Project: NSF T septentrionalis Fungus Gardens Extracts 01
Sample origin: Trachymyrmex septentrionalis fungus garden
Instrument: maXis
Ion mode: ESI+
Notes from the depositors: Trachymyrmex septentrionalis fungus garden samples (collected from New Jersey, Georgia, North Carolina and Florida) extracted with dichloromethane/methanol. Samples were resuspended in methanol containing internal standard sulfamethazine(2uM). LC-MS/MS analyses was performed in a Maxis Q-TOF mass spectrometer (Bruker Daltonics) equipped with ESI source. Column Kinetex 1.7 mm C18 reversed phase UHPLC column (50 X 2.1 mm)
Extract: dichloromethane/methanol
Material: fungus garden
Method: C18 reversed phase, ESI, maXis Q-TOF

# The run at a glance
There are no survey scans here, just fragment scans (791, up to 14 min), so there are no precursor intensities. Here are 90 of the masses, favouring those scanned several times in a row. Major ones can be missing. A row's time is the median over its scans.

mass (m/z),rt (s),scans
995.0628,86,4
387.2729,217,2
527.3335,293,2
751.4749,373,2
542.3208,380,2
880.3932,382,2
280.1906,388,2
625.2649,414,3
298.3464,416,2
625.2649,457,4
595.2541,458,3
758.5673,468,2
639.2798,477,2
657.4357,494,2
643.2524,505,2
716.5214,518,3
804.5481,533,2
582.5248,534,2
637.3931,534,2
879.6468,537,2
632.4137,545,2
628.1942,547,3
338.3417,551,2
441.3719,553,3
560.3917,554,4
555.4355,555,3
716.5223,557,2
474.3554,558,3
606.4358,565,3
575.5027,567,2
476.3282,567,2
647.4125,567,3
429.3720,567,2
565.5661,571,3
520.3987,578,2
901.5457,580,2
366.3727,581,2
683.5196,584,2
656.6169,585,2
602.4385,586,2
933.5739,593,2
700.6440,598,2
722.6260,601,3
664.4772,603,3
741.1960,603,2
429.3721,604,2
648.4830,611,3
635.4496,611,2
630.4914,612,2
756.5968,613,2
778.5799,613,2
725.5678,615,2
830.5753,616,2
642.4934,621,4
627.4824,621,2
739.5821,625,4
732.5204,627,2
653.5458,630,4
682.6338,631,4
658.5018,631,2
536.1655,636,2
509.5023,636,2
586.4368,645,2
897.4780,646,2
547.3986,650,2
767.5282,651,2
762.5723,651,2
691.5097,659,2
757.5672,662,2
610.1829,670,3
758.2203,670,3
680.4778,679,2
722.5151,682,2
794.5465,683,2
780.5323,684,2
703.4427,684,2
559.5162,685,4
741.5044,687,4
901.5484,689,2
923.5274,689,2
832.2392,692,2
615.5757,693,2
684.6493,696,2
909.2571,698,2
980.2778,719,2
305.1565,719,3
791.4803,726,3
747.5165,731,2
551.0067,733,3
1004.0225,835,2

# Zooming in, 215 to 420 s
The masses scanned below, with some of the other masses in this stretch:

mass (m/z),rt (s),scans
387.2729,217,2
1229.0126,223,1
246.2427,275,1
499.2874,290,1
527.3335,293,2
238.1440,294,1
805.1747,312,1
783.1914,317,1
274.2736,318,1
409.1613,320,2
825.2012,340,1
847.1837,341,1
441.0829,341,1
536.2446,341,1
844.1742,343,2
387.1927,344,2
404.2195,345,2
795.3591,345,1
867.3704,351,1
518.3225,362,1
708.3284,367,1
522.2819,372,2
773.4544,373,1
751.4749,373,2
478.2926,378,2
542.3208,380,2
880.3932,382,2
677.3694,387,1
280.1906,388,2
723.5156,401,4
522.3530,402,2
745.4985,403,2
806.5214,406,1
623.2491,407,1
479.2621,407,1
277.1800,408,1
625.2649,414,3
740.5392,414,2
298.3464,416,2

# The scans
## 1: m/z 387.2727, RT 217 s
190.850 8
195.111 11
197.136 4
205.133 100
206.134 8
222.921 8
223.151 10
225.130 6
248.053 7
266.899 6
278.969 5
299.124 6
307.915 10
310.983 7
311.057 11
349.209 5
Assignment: Composition C20H36N4NaO2+; not identified further. This scan alone may not settle the call.
Annotated peaks:
  205.133 C12H17N2O+ loss of C8H19N2NaO
  197.136 C7H18N4NaO+ loss of C13H18O
  195.111 C8H16N2NaO2+ loss of C12H20N2

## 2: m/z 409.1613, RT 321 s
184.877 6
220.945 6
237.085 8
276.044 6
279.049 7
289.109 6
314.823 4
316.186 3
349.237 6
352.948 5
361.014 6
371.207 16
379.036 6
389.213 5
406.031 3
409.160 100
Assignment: Tentative composition C22H26NaO6+. This scan alone may not settle the call.

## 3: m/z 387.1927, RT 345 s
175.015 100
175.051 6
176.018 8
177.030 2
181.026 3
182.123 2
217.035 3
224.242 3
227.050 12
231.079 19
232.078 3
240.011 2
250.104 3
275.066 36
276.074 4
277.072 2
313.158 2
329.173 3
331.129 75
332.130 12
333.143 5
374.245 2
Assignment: Tentative composition C21H27N2O5+. This scan alone may not settle the call.

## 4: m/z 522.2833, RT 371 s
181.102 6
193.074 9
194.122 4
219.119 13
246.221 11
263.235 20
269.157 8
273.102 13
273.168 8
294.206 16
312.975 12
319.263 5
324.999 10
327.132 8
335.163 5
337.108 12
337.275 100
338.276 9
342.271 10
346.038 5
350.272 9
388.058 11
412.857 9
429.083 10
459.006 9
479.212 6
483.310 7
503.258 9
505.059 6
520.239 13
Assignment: Probably LPS 18:2, C24H44NO9P, as [M+H]+.
Annotated peaks:
  337.275 C21H37O3+ loss of C3H8NO6P
  335.163 C15H28O6P+ loss of C9H17NO3
  319.263 C21H35O2+
  294.206 C17H28NO3+
  273.168 C14H25O5+
  246.221 C17H28N+
  181.102 C14H13+

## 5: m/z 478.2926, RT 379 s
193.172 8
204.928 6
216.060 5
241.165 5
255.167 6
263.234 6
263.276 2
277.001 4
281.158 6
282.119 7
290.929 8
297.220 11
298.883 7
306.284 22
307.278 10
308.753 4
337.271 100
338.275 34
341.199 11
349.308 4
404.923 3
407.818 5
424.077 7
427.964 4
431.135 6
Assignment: Lipid: LPE 18:2 (C23H44NO7P, [M+H]+).
Annotated peaks:
  297.220 C21H29O+

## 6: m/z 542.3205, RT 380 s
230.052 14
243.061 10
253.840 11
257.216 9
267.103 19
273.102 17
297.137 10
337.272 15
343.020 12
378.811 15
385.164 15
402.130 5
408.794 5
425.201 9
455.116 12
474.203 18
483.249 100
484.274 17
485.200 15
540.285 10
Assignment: Tentative composition C26H50NNaO7P+. This scan alone may not settle the call.

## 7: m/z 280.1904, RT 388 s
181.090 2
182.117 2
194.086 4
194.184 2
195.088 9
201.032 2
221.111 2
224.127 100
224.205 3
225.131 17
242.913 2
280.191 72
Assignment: Likely formula C16H25NO3 ([M+H]+, ion C16H26NO3+). This scan alone may not settle the call.
Annotated peaks:
  280.191 precursor
  224.127 C12H18NO3+ loss of C4H8

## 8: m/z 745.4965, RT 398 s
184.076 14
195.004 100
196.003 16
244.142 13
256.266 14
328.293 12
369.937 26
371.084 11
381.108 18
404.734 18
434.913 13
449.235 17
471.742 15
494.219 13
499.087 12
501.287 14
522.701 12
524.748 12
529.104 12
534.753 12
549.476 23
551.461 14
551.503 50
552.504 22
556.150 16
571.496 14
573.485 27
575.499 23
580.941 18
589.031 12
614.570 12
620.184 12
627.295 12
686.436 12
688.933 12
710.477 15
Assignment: Tentative composition C38H75NaO10P+.

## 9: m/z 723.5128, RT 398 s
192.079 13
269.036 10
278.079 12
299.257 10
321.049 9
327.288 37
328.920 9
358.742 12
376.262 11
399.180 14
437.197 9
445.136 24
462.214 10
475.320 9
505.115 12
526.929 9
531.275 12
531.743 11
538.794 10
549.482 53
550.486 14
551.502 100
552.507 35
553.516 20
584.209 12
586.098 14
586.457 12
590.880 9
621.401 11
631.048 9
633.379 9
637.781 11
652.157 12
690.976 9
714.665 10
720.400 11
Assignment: Tentative composition C38H76O10P+. This scan alone may not settle the call.

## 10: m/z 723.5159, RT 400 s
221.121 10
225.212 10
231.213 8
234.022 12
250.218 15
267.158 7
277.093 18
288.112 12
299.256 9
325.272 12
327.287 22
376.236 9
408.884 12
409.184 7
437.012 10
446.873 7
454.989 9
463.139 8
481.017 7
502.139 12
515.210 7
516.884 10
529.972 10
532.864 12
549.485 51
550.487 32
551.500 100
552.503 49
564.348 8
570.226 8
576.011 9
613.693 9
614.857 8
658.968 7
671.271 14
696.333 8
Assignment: Tentative composition C38H76O10P+.

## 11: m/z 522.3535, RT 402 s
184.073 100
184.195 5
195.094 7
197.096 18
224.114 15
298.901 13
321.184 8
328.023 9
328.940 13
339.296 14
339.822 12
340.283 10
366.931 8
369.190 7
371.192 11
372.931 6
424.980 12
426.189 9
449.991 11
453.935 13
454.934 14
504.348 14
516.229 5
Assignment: Composition C26H53NO7P+; not identified further.

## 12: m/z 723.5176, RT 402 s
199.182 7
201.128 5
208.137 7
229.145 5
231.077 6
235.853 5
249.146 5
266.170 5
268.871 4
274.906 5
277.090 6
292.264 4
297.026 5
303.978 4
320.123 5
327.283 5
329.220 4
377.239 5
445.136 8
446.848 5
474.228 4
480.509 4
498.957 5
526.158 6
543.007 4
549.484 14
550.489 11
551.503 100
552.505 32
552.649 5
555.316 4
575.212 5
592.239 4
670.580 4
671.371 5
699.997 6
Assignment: Likely formula C38H75O10P ([M+H]+, ion C38H76O10P+). Likely class: Glycerophospholipids.
Annotated peaks:
  551.503 C35H67O4+ loss of C3H9O6P
  231.077 C10H16O4P+
  201.128 C14H17O+

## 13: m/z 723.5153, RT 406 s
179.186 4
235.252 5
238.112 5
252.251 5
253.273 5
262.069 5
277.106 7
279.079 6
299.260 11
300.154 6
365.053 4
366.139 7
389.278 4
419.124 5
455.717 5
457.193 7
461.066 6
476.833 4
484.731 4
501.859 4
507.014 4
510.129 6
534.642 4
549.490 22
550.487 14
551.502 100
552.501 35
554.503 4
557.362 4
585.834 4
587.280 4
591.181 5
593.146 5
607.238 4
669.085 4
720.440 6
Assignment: Tentative composition C38H76O10P+.
Annotated peaks:
  551.502 C35H67O4+ loss of C3H9O6P
  277.106 C15H17O5+

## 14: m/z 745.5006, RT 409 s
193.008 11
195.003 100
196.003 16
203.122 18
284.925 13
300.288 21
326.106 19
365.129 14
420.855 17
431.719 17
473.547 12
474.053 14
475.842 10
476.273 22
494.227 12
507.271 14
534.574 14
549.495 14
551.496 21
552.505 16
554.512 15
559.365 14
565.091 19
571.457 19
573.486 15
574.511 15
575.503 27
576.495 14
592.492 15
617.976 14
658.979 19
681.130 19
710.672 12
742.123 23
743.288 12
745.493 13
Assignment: Composition C38H75NaO10P+; not identified further. This scan alone may not settle the call.

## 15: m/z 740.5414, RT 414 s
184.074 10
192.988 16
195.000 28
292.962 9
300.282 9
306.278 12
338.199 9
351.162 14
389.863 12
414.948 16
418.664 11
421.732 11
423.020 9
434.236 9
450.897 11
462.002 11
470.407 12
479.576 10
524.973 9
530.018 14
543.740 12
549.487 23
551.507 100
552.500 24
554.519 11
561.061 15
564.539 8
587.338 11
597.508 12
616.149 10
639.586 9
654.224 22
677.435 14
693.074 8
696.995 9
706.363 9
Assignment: Tentative composition C38H79NO10P+.

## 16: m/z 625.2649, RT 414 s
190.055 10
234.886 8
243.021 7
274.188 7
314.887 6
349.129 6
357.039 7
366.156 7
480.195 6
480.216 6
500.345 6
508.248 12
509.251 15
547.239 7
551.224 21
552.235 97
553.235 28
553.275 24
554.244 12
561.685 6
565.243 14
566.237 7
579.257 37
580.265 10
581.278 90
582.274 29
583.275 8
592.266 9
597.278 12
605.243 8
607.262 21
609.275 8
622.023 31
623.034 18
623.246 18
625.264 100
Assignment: Likely formula C35H36N4O7 ([M+H]+, ion C35H37N4O7+). Likely class: Tetrapyrroles and derivatives.
Annotated peaks:
  625.264 precursor
  581.278 C34H37N4O5+ loss of CO2
  580.265 C34H36N4O5+•
  579.257 C34H35N4O5+ loss of CH2O2
  565.243 C33H33N4O5+ loss of C2H4O2
  553.235 C33H33N2O6+ loss of C2H4N2O
  552.235 C34H34NO6+ loss of CH3N3O
  508.248 C33H34NO4+ loss of C2H3N3O3
  480.216 C31H30NO4+ loss of C4H7N3O3
  480.195 C34H26NO2+
  366.156 C18H24NO7+
Possible structures for C35H36N4O7 [M+H]+ (probability):
  C=CC1=C(C)C2=NC1=Cc1[nH]c(c(CC)c1C(=O)O)Cc1[nH]c3c(c1C)C(=O)C(C(=O)OC)C3=C1NC(=C2)C(C)C1CCC(=O)O (in silico): 0.11
  C=Cc1c2[nH]c(c1C(=O)O)C(O)=c1[nH]c(c(CCC(=O)O)c1C)=Cc1[nH]c(c(C)c1CCC(=O)OC)C=c1[nH]c(c(C)c1C=C)=C2 (in silico): 0.03
  C=CC1=C(C)C2=NC1=Cc1[nH]c(c(CC(=O)O)c1C)Cc1[nH]c3c(c1C)C(=O)C(C(=O)OC)C3=C1NC(=C2)C(C)C1CCC(=O)O (in silico): 0.03
  not listed: 0.83

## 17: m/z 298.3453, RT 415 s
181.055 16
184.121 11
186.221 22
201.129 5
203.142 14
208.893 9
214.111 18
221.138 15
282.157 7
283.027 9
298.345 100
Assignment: Tentative composition C20H44N+. This scan alone may not settle the call.

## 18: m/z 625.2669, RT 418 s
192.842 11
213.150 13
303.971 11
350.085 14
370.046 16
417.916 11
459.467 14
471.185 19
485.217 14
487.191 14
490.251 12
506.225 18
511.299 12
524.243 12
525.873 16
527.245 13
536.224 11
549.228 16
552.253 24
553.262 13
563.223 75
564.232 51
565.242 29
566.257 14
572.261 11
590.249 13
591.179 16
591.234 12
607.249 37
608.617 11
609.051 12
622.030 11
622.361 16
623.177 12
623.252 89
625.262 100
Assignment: Tentative composition C35H37N4O7+. This scan alone may not settle the call.

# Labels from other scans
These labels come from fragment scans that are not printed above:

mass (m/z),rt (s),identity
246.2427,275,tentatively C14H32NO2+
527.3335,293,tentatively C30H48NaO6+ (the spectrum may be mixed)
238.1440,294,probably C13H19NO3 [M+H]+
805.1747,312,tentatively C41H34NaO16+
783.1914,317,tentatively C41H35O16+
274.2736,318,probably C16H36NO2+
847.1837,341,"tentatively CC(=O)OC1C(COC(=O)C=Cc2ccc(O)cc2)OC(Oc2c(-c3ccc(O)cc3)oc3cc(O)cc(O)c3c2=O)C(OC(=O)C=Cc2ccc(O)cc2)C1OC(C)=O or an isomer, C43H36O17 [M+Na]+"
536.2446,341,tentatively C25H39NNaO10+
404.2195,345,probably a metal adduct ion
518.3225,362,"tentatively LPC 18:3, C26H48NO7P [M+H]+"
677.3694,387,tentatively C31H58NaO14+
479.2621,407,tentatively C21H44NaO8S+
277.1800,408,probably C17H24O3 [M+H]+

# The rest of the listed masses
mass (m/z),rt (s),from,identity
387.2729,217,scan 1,probably C20H36N4NaO2+
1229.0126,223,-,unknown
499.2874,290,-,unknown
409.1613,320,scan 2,tentatively C22H26NaO6+
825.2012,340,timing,probably [M+H]+ of the molecule that gives 847.1837 (C43H36O17)
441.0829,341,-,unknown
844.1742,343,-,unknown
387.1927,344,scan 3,tentatively C21H27N2O5+
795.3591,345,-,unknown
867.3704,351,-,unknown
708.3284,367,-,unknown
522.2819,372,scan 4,"likely LPS 18:2, C24H44NO9P [M+H]+"
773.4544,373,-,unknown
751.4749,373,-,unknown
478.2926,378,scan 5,"LPE 18:2, C23H44NO7P [M+H]+"
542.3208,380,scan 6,tentatively C26H50NNaO7P+
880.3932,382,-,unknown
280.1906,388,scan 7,probably C16H25NO3 [M+H]+
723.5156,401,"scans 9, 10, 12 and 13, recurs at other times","probably C38H75O10P [M+H]+ (perhaps background, or a peak's tail)"
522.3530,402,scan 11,probably C26H53NO7P+
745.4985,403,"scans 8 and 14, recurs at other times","tentatively C38H75NaO10P+ (perhaps background, or a peak's tail)"
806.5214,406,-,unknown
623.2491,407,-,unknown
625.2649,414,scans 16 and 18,probably C35H36N4O7 [M+H]+
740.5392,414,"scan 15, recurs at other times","tentatively C38H79NO10P+ (perhaps background, or a peak's tail)"
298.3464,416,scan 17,tentatively C20H44N+

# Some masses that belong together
- At 341 s, 2 masses probably come from one molecule, tentatively CC(=O)OC1C(COC(=O)C=Cc2ccc(O)cc2)OC(Oc2c(-c3ccc(O)cc3)oc3cc(O)cc(O)c3c2=O)C(OC(=O)C=Cc2ccc(O)cc2)C1OC(C)=O or an isomer (C43H36O17): 847.1837 [M+Na]+ and 825.2012 [M+H]+.